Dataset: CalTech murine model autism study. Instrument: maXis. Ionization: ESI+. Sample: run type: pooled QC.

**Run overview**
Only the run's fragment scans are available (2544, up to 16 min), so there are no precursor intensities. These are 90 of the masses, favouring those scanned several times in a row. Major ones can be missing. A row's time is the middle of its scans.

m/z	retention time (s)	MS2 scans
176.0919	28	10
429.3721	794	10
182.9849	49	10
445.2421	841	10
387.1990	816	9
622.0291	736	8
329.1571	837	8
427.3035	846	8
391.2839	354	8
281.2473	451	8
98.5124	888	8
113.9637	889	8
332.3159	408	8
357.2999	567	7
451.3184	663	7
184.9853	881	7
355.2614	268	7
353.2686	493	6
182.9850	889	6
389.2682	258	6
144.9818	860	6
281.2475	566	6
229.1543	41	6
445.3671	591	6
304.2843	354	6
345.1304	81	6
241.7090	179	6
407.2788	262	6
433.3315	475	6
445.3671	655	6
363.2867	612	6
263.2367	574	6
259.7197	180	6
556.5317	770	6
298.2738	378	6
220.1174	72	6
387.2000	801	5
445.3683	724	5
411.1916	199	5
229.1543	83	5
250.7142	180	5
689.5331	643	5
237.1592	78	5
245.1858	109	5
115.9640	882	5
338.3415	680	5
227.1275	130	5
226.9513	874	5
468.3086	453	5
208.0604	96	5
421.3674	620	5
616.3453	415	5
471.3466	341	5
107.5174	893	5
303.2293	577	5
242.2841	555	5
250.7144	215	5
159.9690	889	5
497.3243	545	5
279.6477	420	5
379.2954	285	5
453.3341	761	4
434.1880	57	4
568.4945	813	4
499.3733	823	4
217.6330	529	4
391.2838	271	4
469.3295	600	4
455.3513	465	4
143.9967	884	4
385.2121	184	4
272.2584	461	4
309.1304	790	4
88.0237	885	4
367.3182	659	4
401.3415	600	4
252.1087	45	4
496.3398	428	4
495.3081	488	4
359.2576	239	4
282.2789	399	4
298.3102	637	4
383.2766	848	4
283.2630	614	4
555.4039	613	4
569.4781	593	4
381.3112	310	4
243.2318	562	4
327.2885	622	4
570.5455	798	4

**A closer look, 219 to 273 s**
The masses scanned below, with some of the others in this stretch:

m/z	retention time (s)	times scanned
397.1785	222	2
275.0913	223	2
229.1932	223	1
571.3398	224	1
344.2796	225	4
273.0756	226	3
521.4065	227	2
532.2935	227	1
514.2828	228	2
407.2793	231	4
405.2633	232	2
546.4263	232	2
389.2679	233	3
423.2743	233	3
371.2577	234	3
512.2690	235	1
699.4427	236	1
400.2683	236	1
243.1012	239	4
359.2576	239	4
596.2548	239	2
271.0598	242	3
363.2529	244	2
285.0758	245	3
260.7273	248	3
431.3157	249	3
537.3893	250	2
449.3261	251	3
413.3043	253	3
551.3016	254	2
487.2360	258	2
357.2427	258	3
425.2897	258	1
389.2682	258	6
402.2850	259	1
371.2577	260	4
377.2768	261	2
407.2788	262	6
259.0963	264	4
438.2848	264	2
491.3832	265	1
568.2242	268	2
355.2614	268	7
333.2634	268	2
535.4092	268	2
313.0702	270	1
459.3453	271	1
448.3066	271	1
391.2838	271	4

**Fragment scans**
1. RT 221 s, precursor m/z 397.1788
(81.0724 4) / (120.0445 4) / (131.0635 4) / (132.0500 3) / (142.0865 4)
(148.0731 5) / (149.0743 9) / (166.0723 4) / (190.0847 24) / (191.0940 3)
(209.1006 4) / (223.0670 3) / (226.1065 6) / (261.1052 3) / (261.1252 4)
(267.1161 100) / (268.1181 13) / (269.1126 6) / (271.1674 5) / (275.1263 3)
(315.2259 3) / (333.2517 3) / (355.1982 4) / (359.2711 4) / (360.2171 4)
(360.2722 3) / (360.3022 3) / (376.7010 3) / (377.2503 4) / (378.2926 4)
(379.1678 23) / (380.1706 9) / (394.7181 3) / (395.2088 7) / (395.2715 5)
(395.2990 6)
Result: Likely formula C19H28N2O5S ([M+H]+, ion C19H29N2O5S+). Confidence 0.92.
Peaks:
- 379.1678 = C19H27N2O4S+ (loss of H2O)
- 269.1126 = C12H17N2O5+
- 267.1161 = C13H19N2O2S+
- 226.1065 = C11H16NO4+
- 149.0743 = C5H13N2OS+
- 142.0865 = C7H12NO2+
- 131.0635 = C5H11N2S+
- 120.0445 = C7H6NO+
Structure candidates for C19H28N2O5S [M+H]+, most likely first:
- CC(C)(CO)C(O)C(=O)NCCC(=O)NCCSC(=O)Cc1ccccc1 (in silico) 0.22
- something else 0.78

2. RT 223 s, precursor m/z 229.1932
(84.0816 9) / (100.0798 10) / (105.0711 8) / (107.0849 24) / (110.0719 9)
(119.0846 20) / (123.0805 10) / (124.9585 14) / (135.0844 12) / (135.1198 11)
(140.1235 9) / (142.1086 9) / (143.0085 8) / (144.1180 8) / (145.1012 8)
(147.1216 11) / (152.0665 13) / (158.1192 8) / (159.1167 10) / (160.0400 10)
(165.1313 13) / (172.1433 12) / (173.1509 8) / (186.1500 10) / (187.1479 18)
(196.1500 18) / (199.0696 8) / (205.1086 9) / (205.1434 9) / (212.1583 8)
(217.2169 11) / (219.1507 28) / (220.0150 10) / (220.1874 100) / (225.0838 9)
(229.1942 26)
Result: Fragments with one fitting formula: 159.1167 C12H15+, 145.1012 C11H13+, 119.0846 C9H11+, 107.0849 C8H11+.

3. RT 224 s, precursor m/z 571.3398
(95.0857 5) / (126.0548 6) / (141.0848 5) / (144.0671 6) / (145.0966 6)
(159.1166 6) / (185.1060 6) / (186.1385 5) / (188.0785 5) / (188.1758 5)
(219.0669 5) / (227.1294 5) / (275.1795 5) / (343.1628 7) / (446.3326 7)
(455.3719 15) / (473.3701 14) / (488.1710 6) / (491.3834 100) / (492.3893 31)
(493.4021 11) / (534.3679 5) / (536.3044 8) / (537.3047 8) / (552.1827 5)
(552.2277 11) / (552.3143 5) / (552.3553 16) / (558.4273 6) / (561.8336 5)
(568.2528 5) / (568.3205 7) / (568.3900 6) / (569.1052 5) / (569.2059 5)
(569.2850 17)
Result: Mass differences fit SO3 to 491.3834. Fragments with one fitting formula: 159.1166 C12H15+, 145.0966 C6H13N2O2+, 126.0548 C6H8NO2+, 95.0857 C7H11+.

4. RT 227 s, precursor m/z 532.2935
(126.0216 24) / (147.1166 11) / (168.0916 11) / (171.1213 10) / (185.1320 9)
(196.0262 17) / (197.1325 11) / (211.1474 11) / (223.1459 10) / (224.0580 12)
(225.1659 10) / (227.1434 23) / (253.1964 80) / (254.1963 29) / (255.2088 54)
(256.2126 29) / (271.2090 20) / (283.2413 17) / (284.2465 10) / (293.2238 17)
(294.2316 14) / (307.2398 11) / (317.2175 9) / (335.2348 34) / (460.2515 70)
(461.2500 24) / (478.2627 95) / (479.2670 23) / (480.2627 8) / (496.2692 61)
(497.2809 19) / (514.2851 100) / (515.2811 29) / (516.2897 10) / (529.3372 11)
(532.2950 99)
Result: Likely formula C26H45NO8S ([M+H]+, ion C26H46NO8S+). Confidence 0.98.
Peaks:
- 532.2950 = precursor
- 514.2851 = C26H44NO7S+ (loss of H2O)
- 497.2809 = C26H43NO6S+•
- 480.2627 = C22H42NO8S+ (loss of C4H4)
- 478.2627 = C26H40NO5S+ (loss of 3 H2O)
- 460.2515 = C26H38NO4S+
- 335.2348 = C24H31O+
- 283.2413 = C21H31+
- 271.2090 = C16H31OS+
- 227.1434 = C16H19O+
- 225.1659 = C14H25S+
- 224.0580 = C7H14NO5S+
- 211.1474 = C16H19+
- 197.1325 = C15H17+
- 196.0262 = C5H10NO5S+
- 185.1320 = C14H17+
- 147.1166 = C11H15+
- 126.0216 = C2H8NO3S+

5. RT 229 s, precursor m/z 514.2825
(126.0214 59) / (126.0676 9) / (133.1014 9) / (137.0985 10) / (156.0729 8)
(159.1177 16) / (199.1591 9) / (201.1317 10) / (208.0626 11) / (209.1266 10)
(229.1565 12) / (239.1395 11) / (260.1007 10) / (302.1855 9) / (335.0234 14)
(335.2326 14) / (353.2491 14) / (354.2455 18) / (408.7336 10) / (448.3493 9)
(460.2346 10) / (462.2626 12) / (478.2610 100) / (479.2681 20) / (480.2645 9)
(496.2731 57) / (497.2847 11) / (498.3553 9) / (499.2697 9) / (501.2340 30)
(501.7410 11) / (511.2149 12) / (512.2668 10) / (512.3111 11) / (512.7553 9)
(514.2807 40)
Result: Elutes with scan 4, and the two masses fit one molecule, C26H45NO8S, as [M+H]+ there and [M+H-H2O]+ here. So this ion is probably C26H44NO7S+.
Peaks:
- 514.2807 = precursor
- 496.2731 = C26H42NO6S+ (loss of H2O)
- 479.2681 = C26H41NO5S+•
- 478.2610 = C26H40NO5S+ (loss of 2 H2O)
- 460.2346 = C22H38NO7S+ (loss of C4H6)
- 354.2455 = C20H36NO2S+
- 353.2491 = C21H37O2S+
- 208.0626 = C7H14NO4S+
- 133.1014 = C10H13+
- 126.0214 = C2H8NO3S+
Structure candidates for C26H43NO7S [M+H]+, most likely first:
- 7-oxo-taurodeoxycholate, CC(CCC(=O)NCCS(=O)(=O)O)C1CCC2C3C(=O)CC4CC(O)CCC4(C)C3CC(O)C12C 0.21
- something else 0.79

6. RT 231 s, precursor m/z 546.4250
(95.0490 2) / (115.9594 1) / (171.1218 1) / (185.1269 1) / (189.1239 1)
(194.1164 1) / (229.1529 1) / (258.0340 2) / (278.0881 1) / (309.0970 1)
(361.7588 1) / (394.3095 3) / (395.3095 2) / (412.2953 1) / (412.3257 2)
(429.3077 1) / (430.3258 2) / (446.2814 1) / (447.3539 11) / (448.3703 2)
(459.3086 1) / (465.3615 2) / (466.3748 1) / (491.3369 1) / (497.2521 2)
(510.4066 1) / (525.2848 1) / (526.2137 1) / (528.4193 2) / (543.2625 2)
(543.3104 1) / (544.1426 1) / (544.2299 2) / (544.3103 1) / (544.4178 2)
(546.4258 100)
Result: Fragments with one fitting formula: 95.0490 C6H7O+.

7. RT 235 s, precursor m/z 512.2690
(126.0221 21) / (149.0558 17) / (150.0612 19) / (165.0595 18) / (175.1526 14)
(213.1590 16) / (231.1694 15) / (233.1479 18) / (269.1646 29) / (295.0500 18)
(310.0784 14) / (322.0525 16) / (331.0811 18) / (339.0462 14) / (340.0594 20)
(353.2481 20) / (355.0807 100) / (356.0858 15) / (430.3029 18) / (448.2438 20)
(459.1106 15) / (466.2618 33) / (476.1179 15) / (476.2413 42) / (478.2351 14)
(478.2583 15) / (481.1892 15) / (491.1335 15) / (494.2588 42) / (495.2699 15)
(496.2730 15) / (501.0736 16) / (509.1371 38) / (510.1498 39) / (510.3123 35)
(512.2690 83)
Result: Ion formula probably C26H42NO7S+. This scan alone may not settle the call. Some main peaks are unassigned, so the spectrum may be mixed.

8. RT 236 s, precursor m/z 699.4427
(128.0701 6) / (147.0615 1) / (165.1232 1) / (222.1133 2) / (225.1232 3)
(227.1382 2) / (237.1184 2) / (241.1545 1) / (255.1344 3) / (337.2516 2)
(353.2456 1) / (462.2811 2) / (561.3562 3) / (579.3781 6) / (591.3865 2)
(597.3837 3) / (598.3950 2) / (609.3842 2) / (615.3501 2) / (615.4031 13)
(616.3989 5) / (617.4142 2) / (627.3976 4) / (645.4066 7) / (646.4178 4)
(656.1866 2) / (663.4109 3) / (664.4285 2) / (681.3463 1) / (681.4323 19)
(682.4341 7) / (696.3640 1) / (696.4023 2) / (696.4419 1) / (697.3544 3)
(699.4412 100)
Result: Mass differences fit H2O to 681.4323. Fragments with one fitting formula: 165.1232 C6H17N2O3+.

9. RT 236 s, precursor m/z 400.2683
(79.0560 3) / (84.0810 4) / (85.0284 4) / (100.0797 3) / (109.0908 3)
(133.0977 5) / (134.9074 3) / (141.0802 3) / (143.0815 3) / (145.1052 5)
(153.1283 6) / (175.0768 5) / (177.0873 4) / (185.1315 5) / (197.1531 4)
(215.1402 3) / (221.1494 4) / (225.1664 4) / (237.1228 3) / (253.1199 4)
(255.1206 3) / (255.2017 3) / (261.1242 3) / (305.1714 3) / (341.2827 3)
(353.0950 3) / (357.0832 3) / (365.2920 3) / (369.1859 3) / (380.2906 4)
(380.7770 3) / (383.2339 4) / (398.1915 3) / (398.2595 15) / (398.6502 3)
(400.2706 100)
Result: Fragments with one fitting formula: 143.0815 C6H11N2O2+, 85.0284 C4H5O2+, 84.0810 C5H10N+. Often a marker: 84.0810 (lysine or pipecolate immonium); isomers are possible.

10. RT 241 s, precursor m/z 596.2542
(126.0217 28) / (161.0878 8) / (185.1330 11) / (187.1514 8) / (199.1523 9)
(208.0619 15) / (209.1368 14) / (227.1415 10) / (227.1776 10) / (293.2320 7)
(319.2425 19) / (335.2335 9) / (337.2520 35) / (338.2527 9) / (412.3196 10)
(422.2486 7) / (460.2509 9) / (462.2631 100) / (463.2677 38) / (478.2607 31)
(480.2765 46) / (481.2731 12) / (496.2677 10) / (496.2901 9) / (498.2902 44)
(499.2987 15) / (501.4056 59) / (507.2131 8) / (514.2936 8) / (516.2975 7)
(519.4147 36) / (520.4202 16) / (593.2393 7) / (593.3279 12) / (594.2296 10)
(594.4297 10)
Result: [M+H]+ of C26H45NO10S2; a weak lead is 3-Sulfocholyltaurine, CC(CCC(=O)NCCS(=O)(=O)O)C1CCC2C3C(O)CC4CC(OS(=O)(=O)O)CCC4(C)C3CC(O)C12C or something close to it. Confidence 0.51.
Peaks:
- 516.2975 = C26H46NO7S+ (loss of SO3)
- 498.2902 = C26H44NO6S+ (loss of H2O4S)
- 496.2901 = C26H42NO8+
- 337.2520 = C24H33O+
- 319.2425 = C24H31+
- 293.2320 = C15H33O5+
- 199.1523 = C12H23S+
- 187.1514 = C11H23S+
- 185.1330 = C14H17+
- 126.0217 = C2H8NO3S+
Structure candidates for C26H45NO10S2 [M+H]+, most likely first:
- 3-Sulfocholyltaurine, CC(CCC(=O)NCCS(=O)(=O)O)C1CCC2C3C(O)CC4CC(OS(=O)(=O)O)CCC4(C)C3CC(O)C12C 0.32
- CC(CCC(=O)NCCS(=O)(=O)O)C1CCC2C3C(OS(=O)(=O)O)CC4CC(O)CCC4(C)C3CC(O)C12C 0.07
- CC(CCC(=O)NCCS(=O)(=O)O)C1CCC2C3C(OS(=O)(=O)O)C(O)C4CC(O)CCC4(C)C3CCC12C 0.03
- something else 0.58

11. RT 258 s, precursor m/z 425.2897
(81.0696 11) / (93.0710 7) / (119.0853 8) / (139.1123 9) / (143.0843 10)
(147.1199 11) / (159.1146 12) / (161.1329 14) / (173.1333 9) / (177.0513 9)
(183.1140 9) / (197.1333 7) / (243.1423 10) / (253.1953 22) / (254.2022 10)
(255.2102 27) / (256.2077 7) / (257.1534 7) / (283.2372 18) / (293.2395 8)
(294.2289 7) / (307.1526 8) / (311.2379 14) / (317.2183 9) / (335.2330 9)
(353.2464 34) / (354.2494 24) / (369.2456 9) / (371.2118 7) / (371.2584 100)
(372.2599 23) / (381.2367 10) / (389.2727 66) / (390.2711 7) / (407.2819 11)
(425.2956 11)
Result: Composition C24H41O6+; not identified further. This ion alone may not settle the call.

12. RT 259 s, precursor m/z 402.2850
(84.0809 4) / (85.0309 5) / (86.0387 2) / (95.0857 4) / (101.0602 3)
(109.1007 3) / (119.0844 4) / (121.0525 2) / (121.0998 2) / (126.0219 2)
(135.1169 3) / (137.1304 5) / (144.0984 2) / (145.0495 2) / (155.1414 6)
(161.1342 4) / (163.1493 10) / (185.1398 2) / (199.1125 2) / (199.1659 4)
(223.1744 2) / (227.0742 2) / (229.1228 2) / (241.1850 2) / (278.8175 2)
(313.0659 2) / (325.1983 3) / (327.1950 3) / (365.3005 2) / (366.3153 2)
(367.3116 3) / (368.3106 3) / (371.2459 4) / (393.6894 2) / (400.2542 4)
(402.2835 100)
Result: Fragments with one fitting formula: 135.1169 C10H15+, 109.1007 C8H13+, 101.0602 C5H9O2+, 95.0857 C7H11+, 84.0809 C5H10N+. Often a marker: 84.0809 (lysine or pipecolate immonium); isomers are possible.

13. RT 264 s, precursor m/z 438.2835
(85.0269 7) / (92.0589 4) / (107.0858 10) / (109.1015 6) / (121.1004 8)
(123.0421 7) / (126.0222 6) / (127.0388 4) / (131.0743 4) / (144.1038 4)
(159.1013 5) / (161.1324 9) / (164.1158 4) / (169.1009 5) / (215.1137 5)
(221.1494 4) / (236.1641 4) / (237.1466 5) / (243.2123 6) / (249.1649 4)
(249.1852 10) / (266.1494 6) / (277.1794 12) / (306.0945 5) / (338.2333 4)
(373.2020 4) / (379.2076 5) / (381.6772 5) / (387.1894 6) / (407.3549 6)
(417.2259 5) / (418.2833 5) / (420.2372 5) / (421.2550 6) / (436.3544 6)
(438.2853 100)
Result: Ion formula probably C24H40NO6+. This scan alone may not settle the call.

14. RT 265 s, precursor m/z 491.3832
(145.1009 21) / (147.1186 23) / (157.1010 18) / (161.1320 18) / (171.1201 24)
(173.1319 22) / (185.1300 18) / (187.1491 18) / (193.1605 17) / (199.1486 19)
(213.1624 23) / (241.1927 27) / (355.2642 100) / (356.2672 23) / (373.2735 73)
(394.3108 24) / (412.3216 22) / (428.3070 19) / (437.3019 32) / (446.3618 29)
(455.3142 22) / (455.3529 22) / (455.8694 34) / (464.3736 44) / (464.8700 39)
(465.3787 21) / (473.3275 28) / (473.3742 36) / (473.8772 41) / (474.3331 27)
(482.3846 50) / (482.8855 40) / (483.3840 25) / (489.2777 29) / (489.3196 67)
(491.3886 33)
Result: Mass differences fit H2O to 473.3742, HCN to 464.3736, CH3NO to 446.3618. Fragments with one fitting formula: 173.1319 C13H17+, 161.1320 C12H17+, 157.1010 C12H13+, 145.1009 C11H13+.

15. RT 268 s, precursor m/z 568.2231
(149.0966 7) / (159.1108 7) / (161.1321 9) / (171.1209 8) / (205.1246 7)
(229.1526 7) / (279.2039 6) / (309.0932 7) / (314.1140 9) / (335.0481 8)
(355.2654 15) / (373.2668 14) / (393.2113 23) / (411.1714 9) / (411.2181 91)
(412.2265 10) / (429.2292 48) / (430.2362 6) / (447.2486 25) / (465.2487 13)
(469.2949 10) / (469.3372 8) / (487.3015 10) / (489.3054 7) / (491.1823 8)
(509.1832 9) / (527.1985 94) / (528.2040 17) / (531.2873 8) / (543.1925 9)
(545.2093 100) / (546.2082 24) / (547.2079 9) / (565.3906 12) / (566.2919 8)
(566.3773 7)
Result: Fragments with one fitting formula: 161.1321 C12H17+, 149.0966 C10H13O+.

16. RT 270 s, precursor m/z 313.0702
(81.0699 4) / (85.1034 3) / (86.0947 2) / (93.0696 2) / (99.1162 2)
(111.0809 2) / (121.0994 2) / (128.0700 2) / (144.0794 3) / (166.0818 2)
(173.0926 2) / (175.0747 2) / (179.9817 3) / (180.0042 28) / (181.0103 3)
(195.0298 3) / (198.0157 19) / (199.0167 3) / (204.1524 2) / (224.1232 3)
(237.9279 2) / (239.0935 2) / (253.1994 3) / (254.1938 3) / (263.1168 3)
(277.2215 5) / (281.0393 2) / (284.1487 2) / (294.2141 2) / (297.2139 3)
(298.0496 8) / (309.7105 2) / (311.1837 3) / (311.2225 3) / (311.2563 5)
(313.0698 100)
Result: Composition C17H13O6+; not identified further.

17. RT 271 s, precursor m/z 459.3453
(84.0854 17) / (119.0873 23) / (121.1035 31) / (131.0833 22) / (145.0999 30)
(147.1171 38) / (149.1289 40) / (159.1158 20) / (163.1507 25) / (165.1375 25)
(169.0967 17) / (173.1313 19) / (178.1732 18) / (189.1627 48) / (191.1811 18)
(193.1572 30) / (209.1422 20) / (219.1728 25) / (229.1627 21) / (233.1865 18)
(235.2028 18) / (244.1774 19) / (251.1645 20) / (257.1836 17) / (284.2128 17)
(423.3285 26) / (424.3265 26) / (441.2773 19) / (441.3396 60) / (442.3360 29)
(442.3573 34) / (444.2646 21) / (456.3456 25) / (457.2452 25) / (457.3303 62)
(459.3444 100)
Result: Composition C29H47O4+; not identified further.

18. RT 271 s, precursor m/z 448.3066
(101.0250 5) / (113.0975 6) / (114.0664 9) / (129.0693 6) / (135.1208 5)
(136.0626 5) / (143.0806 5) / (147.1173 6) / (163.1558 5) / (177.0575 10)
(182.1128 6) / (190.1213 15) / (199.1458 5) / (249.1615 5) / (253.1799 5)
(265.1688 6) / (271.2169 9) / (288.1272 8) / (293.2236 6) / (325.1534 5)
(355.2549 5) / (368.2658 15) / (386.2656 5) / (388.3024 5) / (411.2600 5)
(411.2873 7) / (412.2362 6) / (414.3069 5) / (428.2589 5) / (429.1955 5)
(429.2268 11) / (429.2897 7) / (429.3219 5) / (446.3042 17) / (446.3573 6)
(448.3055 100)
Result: Fragments with one fitting formula: 163.1558 C6H19N4O+, 147.1173 C11H15+, 143.0806 C6H11N2O2+, 129.0693 C10H9+.

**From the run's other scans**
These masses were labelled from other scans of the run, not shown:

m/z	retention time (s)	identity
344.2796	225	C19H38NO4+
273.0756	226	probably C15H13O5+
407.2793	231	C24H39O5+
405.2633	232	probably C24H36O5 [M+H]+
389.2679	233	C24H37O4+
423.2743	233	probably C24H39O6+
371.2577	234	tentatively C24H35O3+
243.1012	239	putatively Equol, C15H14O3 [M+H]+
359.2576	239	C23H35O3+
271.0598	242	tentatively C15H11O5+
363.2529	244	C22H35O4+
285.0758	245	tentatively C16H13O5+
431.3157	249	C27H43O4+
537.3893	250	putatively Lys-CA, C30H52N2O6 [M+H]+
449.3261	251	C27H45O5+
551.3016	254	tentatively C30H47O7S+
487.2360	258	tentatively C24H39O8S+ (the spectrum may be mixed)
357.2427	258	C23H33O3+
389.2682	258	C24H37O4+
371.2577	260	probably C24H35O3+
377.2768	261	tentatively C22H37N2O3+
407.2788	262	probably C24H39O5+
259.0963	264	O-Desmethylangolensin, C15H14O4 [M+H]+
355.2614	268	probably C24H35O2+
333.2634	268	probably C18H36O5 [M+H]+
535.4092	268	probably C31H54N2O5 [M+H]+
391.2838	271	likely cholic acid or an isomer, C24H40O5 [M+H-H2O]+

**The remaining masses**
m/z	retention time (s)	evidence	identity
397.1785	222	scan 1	probably C19H28N2O5S [M+H]+
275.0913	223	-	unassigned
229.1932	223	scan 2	unassigned
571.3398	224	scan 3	unassigned
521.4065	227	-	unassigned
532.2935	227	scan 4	probably C26H45NO8S [M+H]+
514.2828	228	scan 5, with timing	probably [M+H-H2O]+ of the molecule that gives 532.2935 (C26H45NO8S)
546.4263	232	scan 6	unassigned
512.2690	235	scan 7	tentatively C26H42NO7S+ (the spectrum may be mixed)
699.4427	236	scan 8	unassigned
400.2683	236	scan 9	unassigned
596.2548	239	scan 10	tentatively 3-Sulfocholyltaurine or an isomer, C26H45NO10S2 [M+H]+
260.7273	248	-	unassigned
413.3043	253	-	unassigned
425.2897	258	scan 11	probably C24H41O6+
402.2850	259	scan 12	unassigned
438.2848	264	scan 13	tentatively C24H40NO6+
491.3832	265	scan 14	unassigned
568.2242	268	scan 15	unassigned
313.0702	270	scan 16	probably C17H13O6+
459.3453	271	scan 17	probably C29H47O4+
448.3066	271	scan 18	unassigned

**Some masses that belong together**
- At 227 s, 2 masses probably come from one molecule, C26H45NO8S: 532.2935 [M+H]+ and 514.2828 [M+H-H2O]+.